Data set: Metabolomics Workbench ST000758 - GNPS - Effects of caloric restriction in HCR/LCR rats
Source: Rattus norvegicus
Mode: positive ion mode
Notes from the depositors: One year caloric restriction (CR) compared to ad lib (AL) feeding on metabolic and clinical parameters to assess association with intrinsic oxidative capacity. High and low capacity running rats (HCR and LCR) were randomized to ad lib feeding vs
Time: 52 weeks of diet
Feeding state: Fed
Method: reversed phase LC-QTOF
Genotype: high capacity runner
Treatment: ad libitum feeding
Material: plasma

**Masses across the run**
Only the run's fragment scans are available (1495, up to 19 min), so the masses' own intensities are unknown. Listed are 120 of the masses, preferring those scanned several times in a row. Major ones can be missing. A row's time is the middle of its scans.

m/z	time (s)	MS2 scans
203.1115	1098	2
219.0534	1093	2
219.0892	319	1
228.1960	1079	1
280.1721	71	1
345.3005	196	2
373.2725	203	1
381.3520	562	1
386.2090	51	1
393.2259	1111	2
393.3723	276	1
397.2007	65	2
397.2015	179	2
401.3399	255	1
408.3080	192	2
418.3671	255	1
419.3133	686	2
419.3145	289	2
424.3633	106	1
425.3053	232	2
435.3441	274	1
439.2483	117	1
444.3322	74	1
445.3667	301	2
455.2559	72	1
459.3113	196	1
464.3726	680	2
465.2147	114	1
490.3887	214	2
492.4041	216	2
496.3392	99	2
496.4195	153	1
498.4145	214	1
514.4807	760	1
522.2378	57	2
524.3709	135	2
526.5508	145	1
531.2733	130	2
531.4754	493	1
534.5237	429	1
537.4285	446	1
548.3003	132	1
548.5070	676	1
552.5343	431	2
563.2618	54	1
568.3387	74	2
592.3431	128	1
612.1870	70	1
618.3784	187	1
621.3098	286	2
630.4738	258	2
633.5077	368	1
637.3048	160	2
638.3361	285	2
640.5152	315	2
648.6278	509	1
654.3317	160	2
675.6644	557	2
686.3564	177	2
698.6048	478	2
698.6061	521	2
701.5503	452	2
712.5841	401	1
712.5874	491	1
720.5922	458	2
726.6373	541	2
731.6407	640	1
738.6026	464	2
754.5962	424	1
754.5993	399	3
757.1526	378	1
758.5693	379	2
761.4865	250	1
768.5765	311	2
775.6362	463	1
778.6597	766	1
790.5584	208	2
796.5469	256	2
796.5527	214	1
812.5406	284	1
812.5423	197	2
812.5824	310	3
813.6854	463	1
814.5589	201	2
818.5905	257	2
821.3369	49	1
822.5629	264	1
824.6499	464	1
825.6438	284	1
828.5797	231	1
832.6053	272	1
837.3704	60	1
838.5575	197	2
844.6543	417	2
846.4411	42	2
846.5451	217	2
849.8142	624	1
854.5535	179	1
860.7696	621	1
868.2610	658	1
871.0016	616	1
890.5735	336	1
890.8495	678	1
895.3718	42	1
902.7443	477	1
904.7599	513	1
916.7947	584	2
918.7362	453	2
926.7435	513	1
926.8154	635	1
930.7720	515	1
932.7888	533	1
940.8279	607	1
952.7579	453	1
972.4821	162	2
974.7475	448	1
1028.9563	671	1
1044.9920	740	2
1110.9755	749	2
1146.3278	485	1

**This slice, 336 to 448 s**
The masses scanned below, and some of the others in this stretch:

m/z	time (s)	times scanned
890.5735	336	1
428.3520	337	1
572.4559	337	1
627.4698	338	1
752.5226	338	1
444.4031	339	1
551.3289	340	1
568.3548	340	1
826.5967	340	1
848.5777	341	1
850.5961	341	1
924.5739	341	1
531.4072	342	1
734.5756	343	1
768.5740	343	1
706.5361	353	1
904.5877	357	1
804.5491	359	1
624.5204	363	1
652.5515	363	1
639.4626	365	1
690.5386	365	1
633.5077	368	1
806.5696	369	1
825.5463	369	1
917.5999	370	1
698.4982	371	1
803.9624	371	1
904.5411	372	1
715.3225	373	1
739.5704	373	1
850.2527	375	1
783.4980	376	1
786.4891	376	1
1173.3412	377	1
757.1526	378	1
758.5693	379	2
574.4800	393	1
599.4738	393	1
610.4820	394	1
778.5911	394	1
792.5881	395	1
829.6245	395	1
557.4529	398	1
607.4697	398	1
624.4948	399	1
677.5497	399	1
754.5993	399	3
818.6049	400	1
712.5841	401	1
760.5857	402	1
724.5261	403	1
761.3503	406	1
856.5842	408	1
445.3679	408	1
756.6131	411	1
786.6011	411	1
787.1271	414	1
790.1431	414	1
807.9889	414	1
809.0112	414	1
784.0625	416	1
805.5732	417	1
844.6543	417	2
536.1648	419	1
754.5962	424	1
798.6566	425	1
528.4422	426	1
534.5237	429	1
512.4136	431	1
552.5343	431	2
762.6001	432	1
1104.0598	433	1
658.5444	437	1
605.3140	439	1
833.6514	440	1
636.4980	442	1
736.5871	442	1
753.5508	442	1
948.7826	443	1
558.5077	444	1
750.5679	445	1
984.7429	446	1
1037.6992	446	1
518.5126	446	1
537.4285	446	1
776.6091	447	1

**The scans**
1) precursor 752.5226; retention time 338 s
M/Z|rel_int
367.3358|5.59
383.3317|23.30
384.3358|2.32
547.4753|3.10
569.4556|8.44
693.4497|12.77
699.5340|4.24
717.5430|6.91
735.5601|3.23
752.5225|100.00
Ion formula probably C40H76NNaO8P+. Likely class: Glycerophospholipids.
Peak assignments:
  752.5225 C40H76NNaO8P+ (precursor)
  699.5340 C40H76O7P+ (loss of NNaO)
  693.4497 C37H67NaO8P+ (loss of C3H9N)
  383.3317 C27H43O+

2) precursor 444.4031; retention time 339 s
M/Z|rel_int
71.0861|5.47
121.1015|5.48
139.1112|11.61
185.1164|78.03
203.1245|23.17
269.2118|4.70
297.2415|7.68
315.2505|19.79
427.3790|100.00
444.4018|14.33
Ion formula probably C26H54NO4+. Another ion of the same compound would help confirm this.

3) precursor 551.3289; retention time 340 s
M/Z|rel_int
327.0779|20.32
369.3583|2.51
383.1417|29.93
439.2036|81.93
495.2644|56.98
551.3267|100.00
Tentatively bis(2,4-ditert-butylphenyl) phenyl phosphate, CC(C)(C)c1ccc(OP(=O)(Oc2ccccc2)Oc2ccc(C(C)(C)C)cc2C(C)(C)C)c(C(C)(C)C)c1 (C34H47O4P, [M+H]+). Likely class: Organic phosphoric acids and derivatives.
Peak assignments:
  551.3267 C34H48O4P+ (precursor)
  495.2644 C30H40O4P+ (loss of C4H8)
  439.2036 C26H32O4P+
  383.1417 C22H24O4P+
  327.0779 C18H16O4P+
Possible structures for C34H47O4P [M+H]+ (probability):
  bis(2,4-ditert-butylphenyl) phenyl phosphate, CC(C)(C)c1ccc(OP(=O)(Oc2ccccc2)Oc2ccc(C(C)(C)C)cc2C(C)(C)C)c(C(C)(C)C)c1 55%
  not listed 45%

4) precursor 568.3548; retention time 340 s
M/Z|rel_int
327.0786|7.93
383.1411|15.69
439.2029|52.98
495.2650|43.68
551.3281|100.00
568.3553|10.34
Appears at about the same time as scan 3, and the two masses fit one molecule, C34H47O4P, as [M+H]+ there and [M+NH4]+ here. That would make the ion C34H51NO4P+.
Peak assignments:
  568.3553 C34H51NO4P+ (precursor)
  551.3281 C34H48O4P+ (loss of NH3)
  495.2650 C30H40O4P+ (loss of C4H11N)
  439.2029 C26H32O4P+
  383.1411 C22H24O4P+
  327.0786 C18H16O4P+
Possible structures for C34H47O4P [M+NH4]+ (probability):
  bis(2,4-ditert-butylphenyl) phenyl phosphate, CC(C)(C)c1ccc(OP(=O)(Oc2ccccc2)Oc2ccc(C(C)(C)C)cc2C(C)(C)C)c(C(C)(C)C)c1 22%
  CC(C)(C)c1ccc(OP(=O)(Oc2ccc(C(C)(C)C)cc2)Oc2ccc(C(C)(C)C)cc2C(C)(C)C)cc1 (in silico) 12%
  not listed 66%

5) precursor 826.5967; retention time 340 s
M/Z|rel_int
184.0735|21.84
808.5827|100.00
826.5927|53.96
Likely the lipid PC 38:4;O (C46H84NO9P, [M+H]+).
Peak assignments:
  826.5927 C46H85NO9P+ (precursor)
  808.5827 C46H83NO8P+ (loss of H2O)
  184.0735 C5H15NO4P+

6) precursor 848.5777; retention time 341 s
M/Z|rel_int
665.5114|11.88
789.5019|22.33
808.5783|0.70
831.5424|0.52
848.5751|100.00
Appears at about the same time as scan 5, and together they fit one molecule, C46H84NO9P, as [M+H]+ there and [M+Na]+ here. Likely the lipid PC 38:4;O (C46H84NO9P, [M+Na]+).
Peak assignments:
  848.5751 C46H84NNaO9P+ (precursor)
  789.5019 C43H75NaO9P+ (loss of C3H9N)

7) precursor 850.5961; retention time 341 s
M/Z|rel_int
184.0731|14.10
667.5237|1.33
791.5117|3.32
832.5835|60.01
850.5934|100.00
Likely the lipid PC 40:6;O (C48H84NO9P, [M+H]+).
Peak assignments:
  850.5934 C48H85NO9P+ (precursor)
  832.5835 C48H83NO8P+ (loss of H2O)
  184.0731 C5H15NO4P+

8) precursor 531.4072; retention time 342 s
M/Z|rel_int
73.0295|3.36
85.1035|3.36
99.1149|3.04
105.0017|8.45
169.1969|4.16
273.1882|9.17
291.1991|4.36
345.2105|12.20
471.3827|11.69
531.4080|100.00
Tentatively CCCCCCCCCCCCOC(=O)CCSCCC(=O)OCCCCCCC(O)CCCCC or a related isomer (C30H58O5S, [M+H]+).

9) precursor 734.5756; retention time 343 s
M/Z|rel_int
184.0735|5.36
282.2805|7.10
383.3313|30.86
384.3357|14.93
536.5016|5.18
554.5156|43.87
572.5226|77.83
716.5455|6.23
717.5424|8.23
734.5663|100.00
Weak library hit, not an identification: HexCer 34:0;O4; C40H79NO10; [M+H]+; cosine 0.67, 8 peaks. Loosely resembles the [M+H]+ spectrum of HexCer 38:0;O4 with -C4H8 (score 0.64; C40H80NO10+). No confident formula. Neutral losses: C6H10O5 to 572.5226, C6H12O6 to 554.5156.

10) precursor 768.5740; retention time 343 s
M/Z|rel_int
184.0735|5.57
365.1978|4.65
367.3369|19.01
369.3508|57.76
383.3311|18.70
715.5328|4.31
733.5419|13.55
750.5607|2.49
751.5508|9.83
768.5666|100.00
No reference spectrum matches. No confident formula. Neutral losses: NH3 to 751.5508, H2O + NH3 to 733.5419.

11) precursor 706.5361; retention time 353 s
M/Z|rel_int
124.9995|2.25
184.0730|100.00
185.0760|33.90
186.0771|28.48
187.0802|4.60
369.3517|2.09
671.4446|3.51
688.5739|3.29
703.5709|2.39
[M+H]+ of PC 30:0, C38H76NO8P (rule-based lipid annotation). Sum composition; the individual chains are not resolved.
Peak assignments:
  184.0730 C5H15NO4P+

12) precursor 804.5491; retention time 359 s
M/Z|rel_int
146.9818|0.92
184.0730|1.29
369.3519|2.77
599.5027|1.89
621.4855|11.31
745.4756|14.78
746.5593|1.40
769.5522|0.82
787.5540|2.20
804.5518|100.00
Likely formula C44H80NO8P ([M+Na]+, ion C44H80NNaO8P+). Likely class: Glycerophospholipids.
Peak assignments:
  804.5518 C44H80NNaO8P+ (precursor)
  787.5540 C44H79NNaO7P+•
  745.4756 C41H71NaO8P+ (loss of C3H9N)
  146.9818 C2H5NaO4P+

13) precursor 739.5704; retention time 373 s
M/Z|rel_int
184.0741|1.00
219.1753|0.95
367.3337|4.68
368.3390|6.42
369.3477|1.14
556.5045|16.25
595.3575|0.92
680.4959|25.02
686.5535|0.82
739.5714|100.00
Ion formula probably C40H81N2NaO6P+.

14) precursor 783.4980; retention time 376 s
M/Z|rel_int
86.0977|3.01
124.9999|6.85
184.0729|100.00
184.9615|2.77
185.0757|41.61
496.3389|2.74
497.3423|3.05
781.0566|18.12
Ion formula probably C42H73NO10P+. The selected precursor is its M+1 isotope peak.

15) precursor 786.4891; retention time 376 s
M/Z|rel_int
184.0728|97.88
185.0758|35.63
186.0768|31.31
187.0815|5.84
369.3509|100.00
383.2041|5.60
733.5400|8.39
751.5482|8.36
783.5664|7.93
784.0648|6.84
Tentatively the lipid PS 35:4;O (C41H72NO11P, [M+H]+).
Peak assignments:
  369.3509 C27H45+
  184.0728 C5H15NO4P+

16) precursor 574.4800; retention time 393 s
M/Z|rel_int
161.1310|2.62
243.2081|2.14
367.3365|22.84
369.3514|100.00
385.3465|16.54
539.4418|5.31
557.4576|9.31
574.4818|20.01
Likely formula C36H60O4 ([M+NH4]+, ion C36H64NO4+). Likely class: Steroids and steroid derivatives.
Peak assignments:
  574.4818 C36H64NO4+ (precursor)
  557.4576 C36H61O4+ (loss of NH3)
  385.3465 C27H45O+
  369.3514 C27H45+
  367.3365 C27H43+
Possible structures for C36H60O4 [M+NH4]+ (probability):
  CC(C)CCCC(C)C1CCC2C3CC=C4CC(OC(=O)CCCCCCCC(=O)O)CCC4(C)C3CCC12C 47%
  CC(C)CCCC(C)C1CCC2C3CC=C4CC(O)(OCCCCCC(=O)CCC=O)CCC4(C)C3CCC12C 4%
  COC(=O)CC(CC(C)C)C(=O)OC1CCC2(C)C(=CCC3C2CCC2(C)C(C(C)CCCC(C)C)CCC32)C1 3%
  not listed 46%

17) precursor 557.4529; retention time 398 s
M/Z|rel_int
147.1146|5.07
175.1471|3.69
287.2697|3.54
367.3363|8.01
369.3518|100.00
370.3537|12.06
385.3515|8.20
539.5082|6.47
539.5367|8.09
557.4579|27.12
Elutes with scan 16, and together they fit one molecule, C36H60O4, as [M+NH4]+ there and [M+H]+ here. That would make the ion C36H61O4+.
Peak assignments:
  557.4579 C36H61O4+ (precursor)
  369.3518 C27H45+
  367.3363 C27H43+

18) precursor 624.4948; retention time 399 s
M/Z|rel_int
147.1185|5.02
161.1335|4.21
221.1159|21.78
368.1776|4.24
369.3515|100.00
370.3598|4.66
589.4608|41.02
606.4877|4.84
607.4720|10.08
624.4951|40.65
Likely formula C40H62O4 ([M+NH4]+, ion C40H66NO4+). Likely class: Steroids and steroid derivatives.
Peak assignments:
  624.4951 C40H66NO4+ (precursor)
  607.4720 C40H63O4+ (loss of NH3)
  606.4877 C40H64NO3+ (loss of H2O)
  589.4608 C40H61O3+ (loss of H2O + NH3)
  369.3515 C27H45+
  161.1335 C12H17+
Possible structures for C40H62O4 [M+NH4]+ (probability):
  CC(C)CCCC(C)C1CCC2C3CC=C4CC(OC(=O)CCCCOC(=O)C5CC6C=CC5C6)CCC4(C)C3CCC12C 11%
  not listed 89%

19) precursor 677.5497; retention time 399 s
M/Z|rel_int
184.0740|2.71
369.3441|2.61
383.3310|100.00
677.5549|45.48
Ion formula probably C45H73O4+. Likely class: Steroids and steroid derivatives.
Peak assignments:
  677.5549 C45H73O4+ (precursor)
  383.3310 C27H43O+

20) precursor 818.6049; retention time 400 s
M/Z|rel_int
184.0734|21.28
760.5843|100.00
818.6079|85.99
Ion formula probably C48H85NO7P+. This scan alone may not settle the call.

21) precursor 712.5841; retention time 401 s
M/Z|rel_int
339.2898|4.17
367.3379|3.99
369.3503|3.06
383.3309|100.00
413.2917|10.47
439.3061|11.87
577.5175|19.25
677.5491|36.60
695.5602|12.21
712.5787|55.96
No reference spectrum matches. Ranked ion formulas (unconfirmed): C40H78N3O7+ 0.32; C38H83NO8P+ 0.08. Neutral losses: NH3 to 695.5602, H2O + NH3 to 677.5491.

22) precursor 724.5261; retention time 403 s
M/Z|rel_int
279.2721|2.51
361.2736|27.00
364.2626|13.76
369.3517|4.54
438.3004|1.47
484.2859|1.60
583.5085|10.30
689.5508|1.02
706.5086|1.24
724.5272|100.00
Tentatively the lipid PE O-36:5 (C41H74NO7P, [M+H]+).
Peak assignments:
  724.5272 C41H75NO7P+ (precursor)
  583.5085 C39H67O3+
  438.3004 C21H45NO6P+
  369.3517 C27H45+
  361.2736 C23H37O3+

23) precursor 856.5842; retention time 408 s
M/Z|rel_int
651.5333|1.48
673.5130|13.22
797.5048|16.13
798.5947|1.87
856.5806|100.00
Ion formula probably C48H84NNaO8P+.

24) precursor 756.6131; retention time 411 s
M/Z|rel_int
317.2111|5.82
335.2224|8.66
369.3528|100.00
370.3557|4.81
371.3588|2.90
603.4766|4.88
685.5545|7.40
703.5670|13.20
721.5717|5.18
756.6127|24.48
Tentatively CCCCCC(O)C=CC1C(O)CC(O)C1CC(=O)CCCCC(=O)OC1CCC2(C)C(=CCC3C2CCC2(C)C(C(C)CCCC(C)C)CCC32)C1 (C47H78O6, [M+NH4]+). Likely class: Steroids and steroid derivatives.
Peak assignments:
  756.6127 C47H82NO6+ (precursor)
  703.5670 C47H75O4+ (loss of 2 H2O + NH3)
  685.5545 C47H73O3+
  369.3528 C27H45+
  335.2224 C20H31O4+
  317.2111 C20H29O3+
Possible structures for C47H78O6 [M+NH4]+ (probability):
  CCCCCC(O)C=CC1C(O)CC(O)C1CC(=O)CCCCC(=O)OC1CCC2(C)C(=CCC3C2CCC2(C)C(C(C)CCCC(C)C)CCC32)C1 56%
  CCCCCC(O)C=CC1OC(O)CC(O)C1CC=CCCCC(=O)OC1CCC2(C)C(=CCC3C2CCC2(C)C(C(C)CCCC(C)C)CCC32)C1 25%
  not listed 19%

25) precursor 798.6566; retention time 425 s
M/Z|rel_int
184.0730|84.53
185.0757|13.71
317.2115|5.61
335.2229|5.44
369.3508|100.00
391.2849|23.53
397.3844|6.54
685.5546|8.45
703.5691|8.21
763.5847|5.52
Tentatively the lipid SM 41:3;O2 (C46H89N2O6P, [M+H]+). The selected precursor is its M+1 isotope peak.

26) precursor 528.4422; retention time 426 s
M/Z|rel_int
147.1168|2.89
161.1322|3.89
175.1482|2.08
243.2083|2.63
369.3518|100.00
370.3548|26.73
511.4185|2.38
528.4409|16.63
Ion formula probably C34H58NO3+.
Peak assignments:
  528.4409 C34H58NO3+ (precursor)
  369.3518 C27H45+

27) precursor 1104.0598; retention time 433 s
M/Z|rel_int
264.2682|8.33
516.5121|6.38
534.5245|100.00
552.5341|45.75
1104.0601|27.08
Ion formula probably C70H139N2O6+. Much of the strong signal is not assigned to this ion.

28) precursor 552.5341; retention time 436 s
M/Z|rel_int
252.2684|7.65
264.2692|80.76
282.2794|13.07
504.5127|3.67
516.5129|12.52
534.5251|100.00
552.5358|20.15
Level 3: Cer 18:1;O2/17:0 | C35H69NO3 | [M+H]+.
Peak assignments:
  552.5358 C35H70NO3+ (precursor)
  534.5251 C35H68NO2+ (loss of H2O)
  516.5129 C35H66NO+ (loss of 2 H2O)
  282.2794 C18H36NO+
  264.2692 C18H34N+
  252.2684 C17H34N+

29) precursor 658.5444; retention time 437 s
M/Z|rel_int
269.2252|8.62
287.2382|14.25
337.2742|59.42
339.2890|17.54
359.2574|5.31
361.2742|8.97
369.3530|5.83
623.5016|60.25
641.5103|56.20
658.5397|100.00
Ion formula probably C41H72NO5+.
Peak assignments:
  658.5397 C41H72NO5+ (precursor)
  623.5016 C41H67O4+ (loss of H2O + NH3)
  369.3530 C27H45+
  361.2742 C23H37O3+
  359.2574 C23H35O3+
  339.2890 C21H39O3+
  337.2742 C21H37O3+
  287.2382 C20H31O+

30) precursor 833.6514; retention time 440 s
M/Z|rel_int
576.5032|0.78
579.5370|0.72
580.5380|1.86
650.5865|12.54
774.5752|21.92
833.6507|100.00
Likely the lipid SM 42:3;O2 (C47H91N2O6P, [M+Na]+).
Peak assignments:
  833.6507 C47H91N2NaO6P+ (precursor)
  774.5752 C44H82NNaO6P+ (loss of C3H9N)

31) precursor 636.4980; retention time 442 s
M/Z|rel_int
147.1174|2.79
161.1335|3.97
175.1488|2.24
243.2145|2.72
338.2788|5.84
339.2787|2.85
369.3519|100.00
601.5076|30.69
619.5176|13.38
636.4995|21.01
Tentatively CCC1CC(C)OC(c2ccc(C(=O)OC3CCC4(C)C(=CCC5C4CCC4(C)C(C(C)CCCC(C)C)CCC54)C3)cc2)O1 or a related isomer (C41H62O4, [M+NH4]+). Likely class: Steroids and steroid derivatives.
Peak assignments:
  636.4995 C41H66NO4+ (precursor)
  369.3519 C27H45+
Possible structures for C41H62O4 [M+NH4]+ (probability):
  CCC1CC(C)OC(c2ccc(C(=O)OC3CCC4(C)C(=CCC5C4CCC4(C)C(C(C)CCCC(C)C)CCC54)C3)cc2)O1 11%
  not listed 89%

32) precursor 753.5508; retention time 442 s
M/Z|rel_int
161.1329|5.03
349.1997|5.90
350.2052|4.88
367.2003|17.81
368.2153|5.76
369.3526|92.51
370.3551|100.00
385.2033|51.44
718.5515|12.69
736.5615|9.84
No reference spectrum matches. Ranked ion formulas (unconfirmed): C42H78N2O7P+ 0.18. Small ions: 161.1329 C12H17+.

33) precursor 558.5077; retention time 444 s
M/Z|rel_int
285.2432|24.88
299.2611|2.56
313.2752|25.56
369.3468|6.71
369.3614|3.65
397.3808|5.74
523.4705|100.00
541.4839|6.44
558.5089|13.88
Fragments are those of a diacylglycerol. Mass fits DG 14:0_16:0, C33H64O5, as [M+NH4]+.
Peak assignments:
  558.5089 C33H68NO5+ (precursor)
  541.4839 C33H65O5+ (loss of NH3)
  523.4705 C33H63O4+ (loss of H2O + NH3)
  313.2752 C19H37O3+
  285.2432 C17H33O3+

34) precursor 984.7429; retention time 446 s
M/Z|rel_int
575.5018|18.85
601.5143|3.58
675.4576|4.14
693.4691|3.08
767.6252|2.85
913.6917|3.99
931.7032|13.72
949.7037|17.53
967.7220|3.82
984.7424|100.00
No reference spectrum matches. No confident formula. Neutral losses: NH3 to 967.7220.

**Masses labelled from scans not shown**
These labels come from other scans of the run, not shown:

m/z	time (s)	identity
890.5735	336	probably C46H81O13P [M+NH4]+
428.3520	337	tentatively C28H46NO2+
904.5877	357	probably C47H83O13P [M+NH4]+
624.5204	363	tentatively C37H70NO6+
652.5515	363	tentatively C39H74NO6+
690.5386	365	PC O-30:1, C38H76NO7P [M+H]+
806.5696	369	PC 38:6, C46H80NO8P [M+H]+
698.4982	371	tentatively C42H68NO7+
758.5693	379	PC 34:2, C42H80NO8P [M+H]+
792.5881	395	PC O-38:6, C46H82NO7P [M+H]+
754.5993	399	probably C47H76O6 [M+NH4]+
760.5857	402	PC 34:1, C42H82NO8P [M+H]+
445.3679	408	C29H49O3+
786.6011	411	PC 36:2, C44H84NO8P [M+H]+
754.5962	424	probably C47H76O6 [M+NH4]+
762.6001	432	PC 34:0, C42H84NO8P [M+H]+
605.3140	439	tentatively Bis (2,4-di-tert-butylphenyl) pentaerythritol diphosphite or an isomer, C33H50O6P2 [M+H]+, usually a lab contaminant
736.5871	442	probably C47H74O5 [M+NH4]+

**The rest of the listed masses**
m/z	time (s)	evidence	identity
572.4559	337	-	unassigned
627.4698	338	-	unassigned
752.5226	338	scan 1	tentatively C40H76NNaO8P+
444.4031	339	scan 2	tentatively C26H54NO4+
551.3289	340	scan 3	tentatively bis(2,4-ditert-butylphenyl) phenyl phosphate, C34H47O4P [M+H]+, usually a lab contaminant
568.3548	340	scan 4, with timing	probably [M+NH4]+ of the molecule that gives 551.3289 (tentatively bis(2,4-ditert-butylphenyl) phenyl phosphate), usually a lab contaminant
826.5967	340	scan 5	likely PC 38:4;O, C46H84NO9P [M+H]+
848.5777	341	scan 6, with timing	probably [M+Na]+ of the molecule that gives 826.5967 (likely PC 38:4;O)
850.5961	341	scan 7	likely PC 40:6;O, C48H84NO9P [M+H]+
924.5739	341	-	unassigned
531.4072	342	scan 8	tentatively CCCCCCCCCCCCOC(=O)CCSCCC(=O)OCCCCCCC(O)CCCCC or an isomer, C30H58O5S [M+H]+, usually a lab contaminant
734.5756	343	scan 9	unassigned
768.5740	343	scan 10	unassigned
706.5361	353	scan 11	PC 30:0, C38H76NO8P [M+H]+
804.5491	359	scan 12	probably C44H80NO8P [M+Na]+
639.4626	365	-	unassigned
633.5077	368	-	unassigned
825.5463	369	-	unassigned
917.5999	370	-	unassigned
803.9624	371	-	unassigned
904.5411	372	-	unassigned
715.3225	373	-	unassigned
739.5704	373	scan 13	tentatively C40H81N2NaO6P+
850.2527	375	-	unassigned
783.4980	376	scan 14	perhaps an isotope peak of C42H73NO10P+
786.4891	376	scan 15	tentatively PS 35:4;O, C41H72NO11P [M+H]+
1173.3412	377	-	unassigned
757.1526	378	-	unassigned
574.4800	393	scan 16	probably C36H60O4 [M+NH4]+
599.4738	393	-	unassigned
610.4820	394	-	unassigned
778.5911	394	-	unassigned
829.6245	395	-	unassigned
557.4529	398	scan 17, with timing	probably [M+H]+ of the molecule that gives 574.4800 (C36H60O4)
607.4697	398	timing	probably [M+H]+ of the molecule that gives 624.4948 (C40H62O4)
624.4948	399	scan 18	probably C40H62O4 [M+NH4]+
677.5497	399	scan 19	tentatively C45H73O4+
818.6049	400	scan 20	tentatively C48H85NO7P+
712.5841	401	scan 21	unassigned
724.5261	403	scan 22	tentatively PE O-36:5, C41H74NO7P [M+H]+
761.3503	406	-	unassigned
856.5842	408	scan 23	tentatively C48H84NNaO8P+
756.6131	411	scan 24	tentatively CCCCCC(O)C=CC1C(O)CC(O)C1CC(=O)CCCCC(=O)OC1CCC2(C)C(=CCC3C2CCC2(C)C(C(C)CCCC(C)C)CCC32)C1, C47H78O6 [M+NH4]+
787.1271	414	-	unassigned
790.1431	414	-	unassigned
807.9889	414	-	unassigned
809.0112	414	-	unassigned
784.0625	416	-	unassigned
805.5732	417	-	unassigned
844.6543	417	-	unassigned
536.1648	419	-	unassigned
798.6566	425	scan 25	perhaps an isotope peak of C46H90N2O6P+
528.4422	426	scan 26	tentatively C34H58NO3+
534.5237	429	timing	probably [M+H-H2O]+ of the molecule that gives 552.5343 (Cer 18:1;O2/17:0)
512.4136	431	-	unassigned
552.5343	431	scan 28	Cer 18:1;O2/17:0, C35H69NO3 [M+H]+
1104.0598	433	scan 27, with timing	probably [2M+H]+ of the molecule that gives 552.5343 (Cer 18:1;O2/17:0)
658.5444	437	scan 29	tentatively C41H72NO5+
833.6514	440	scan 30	likely SM 42:3;O2, C47H91N2O6P [M+Na]+
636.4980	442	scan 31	tentatively CCC1CC(C)OC(c2ccc(C(=O)OC3CCC4(C)C(=CCC5C4CCC4(C)C(C(C)CCCC(C)C)CCC54)C3)cc2)O1 or an isomer, C41H62O4 [M+NH4]+
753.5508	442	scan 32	unassigned
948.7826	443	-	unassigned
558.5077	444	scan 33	DG 14:0_16:0, C33H64O5 [M+NH4]+
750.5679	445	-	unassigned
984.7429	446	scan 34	unassigned
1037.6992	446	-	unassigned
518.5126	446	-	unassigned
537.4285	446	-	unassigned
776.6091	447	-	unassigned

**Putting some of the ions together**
- At 340 s, 2 masses probably come from one molecule, tentatively bis(2,4-ditert-butylphenyl) phenyl phosphate (C34H47O4P), usually a lab contaminant: 551.3289 [M+H]+ and 568.3548 [M+NH4]+.
- At 340 s, 2 masses probably come from one molecule, likely PC 38:4;O (C46H84NO9P): 826.5967 [M+H]+ and 848.5777 [M+Na]+.
- At 393 s, 2 masses probably come from one molecule, C36H60O4: 574.4800 [M+NH4]+ and 557.4529 [M+H]+.
- At 399 s, 2 masses probably come from one molecule, C40H62O4: 624.4948 [M+NH4]+ and 607.4697 [M+H]+.
- At 431 s, 3 masses probably come from one molecule, Cer 18:1;O2/17:0 (C35H69NO3): 552.5343 [M+H]+, 534.5237 [M+H-H2O]+ and 1104.0598 [2M+H]+.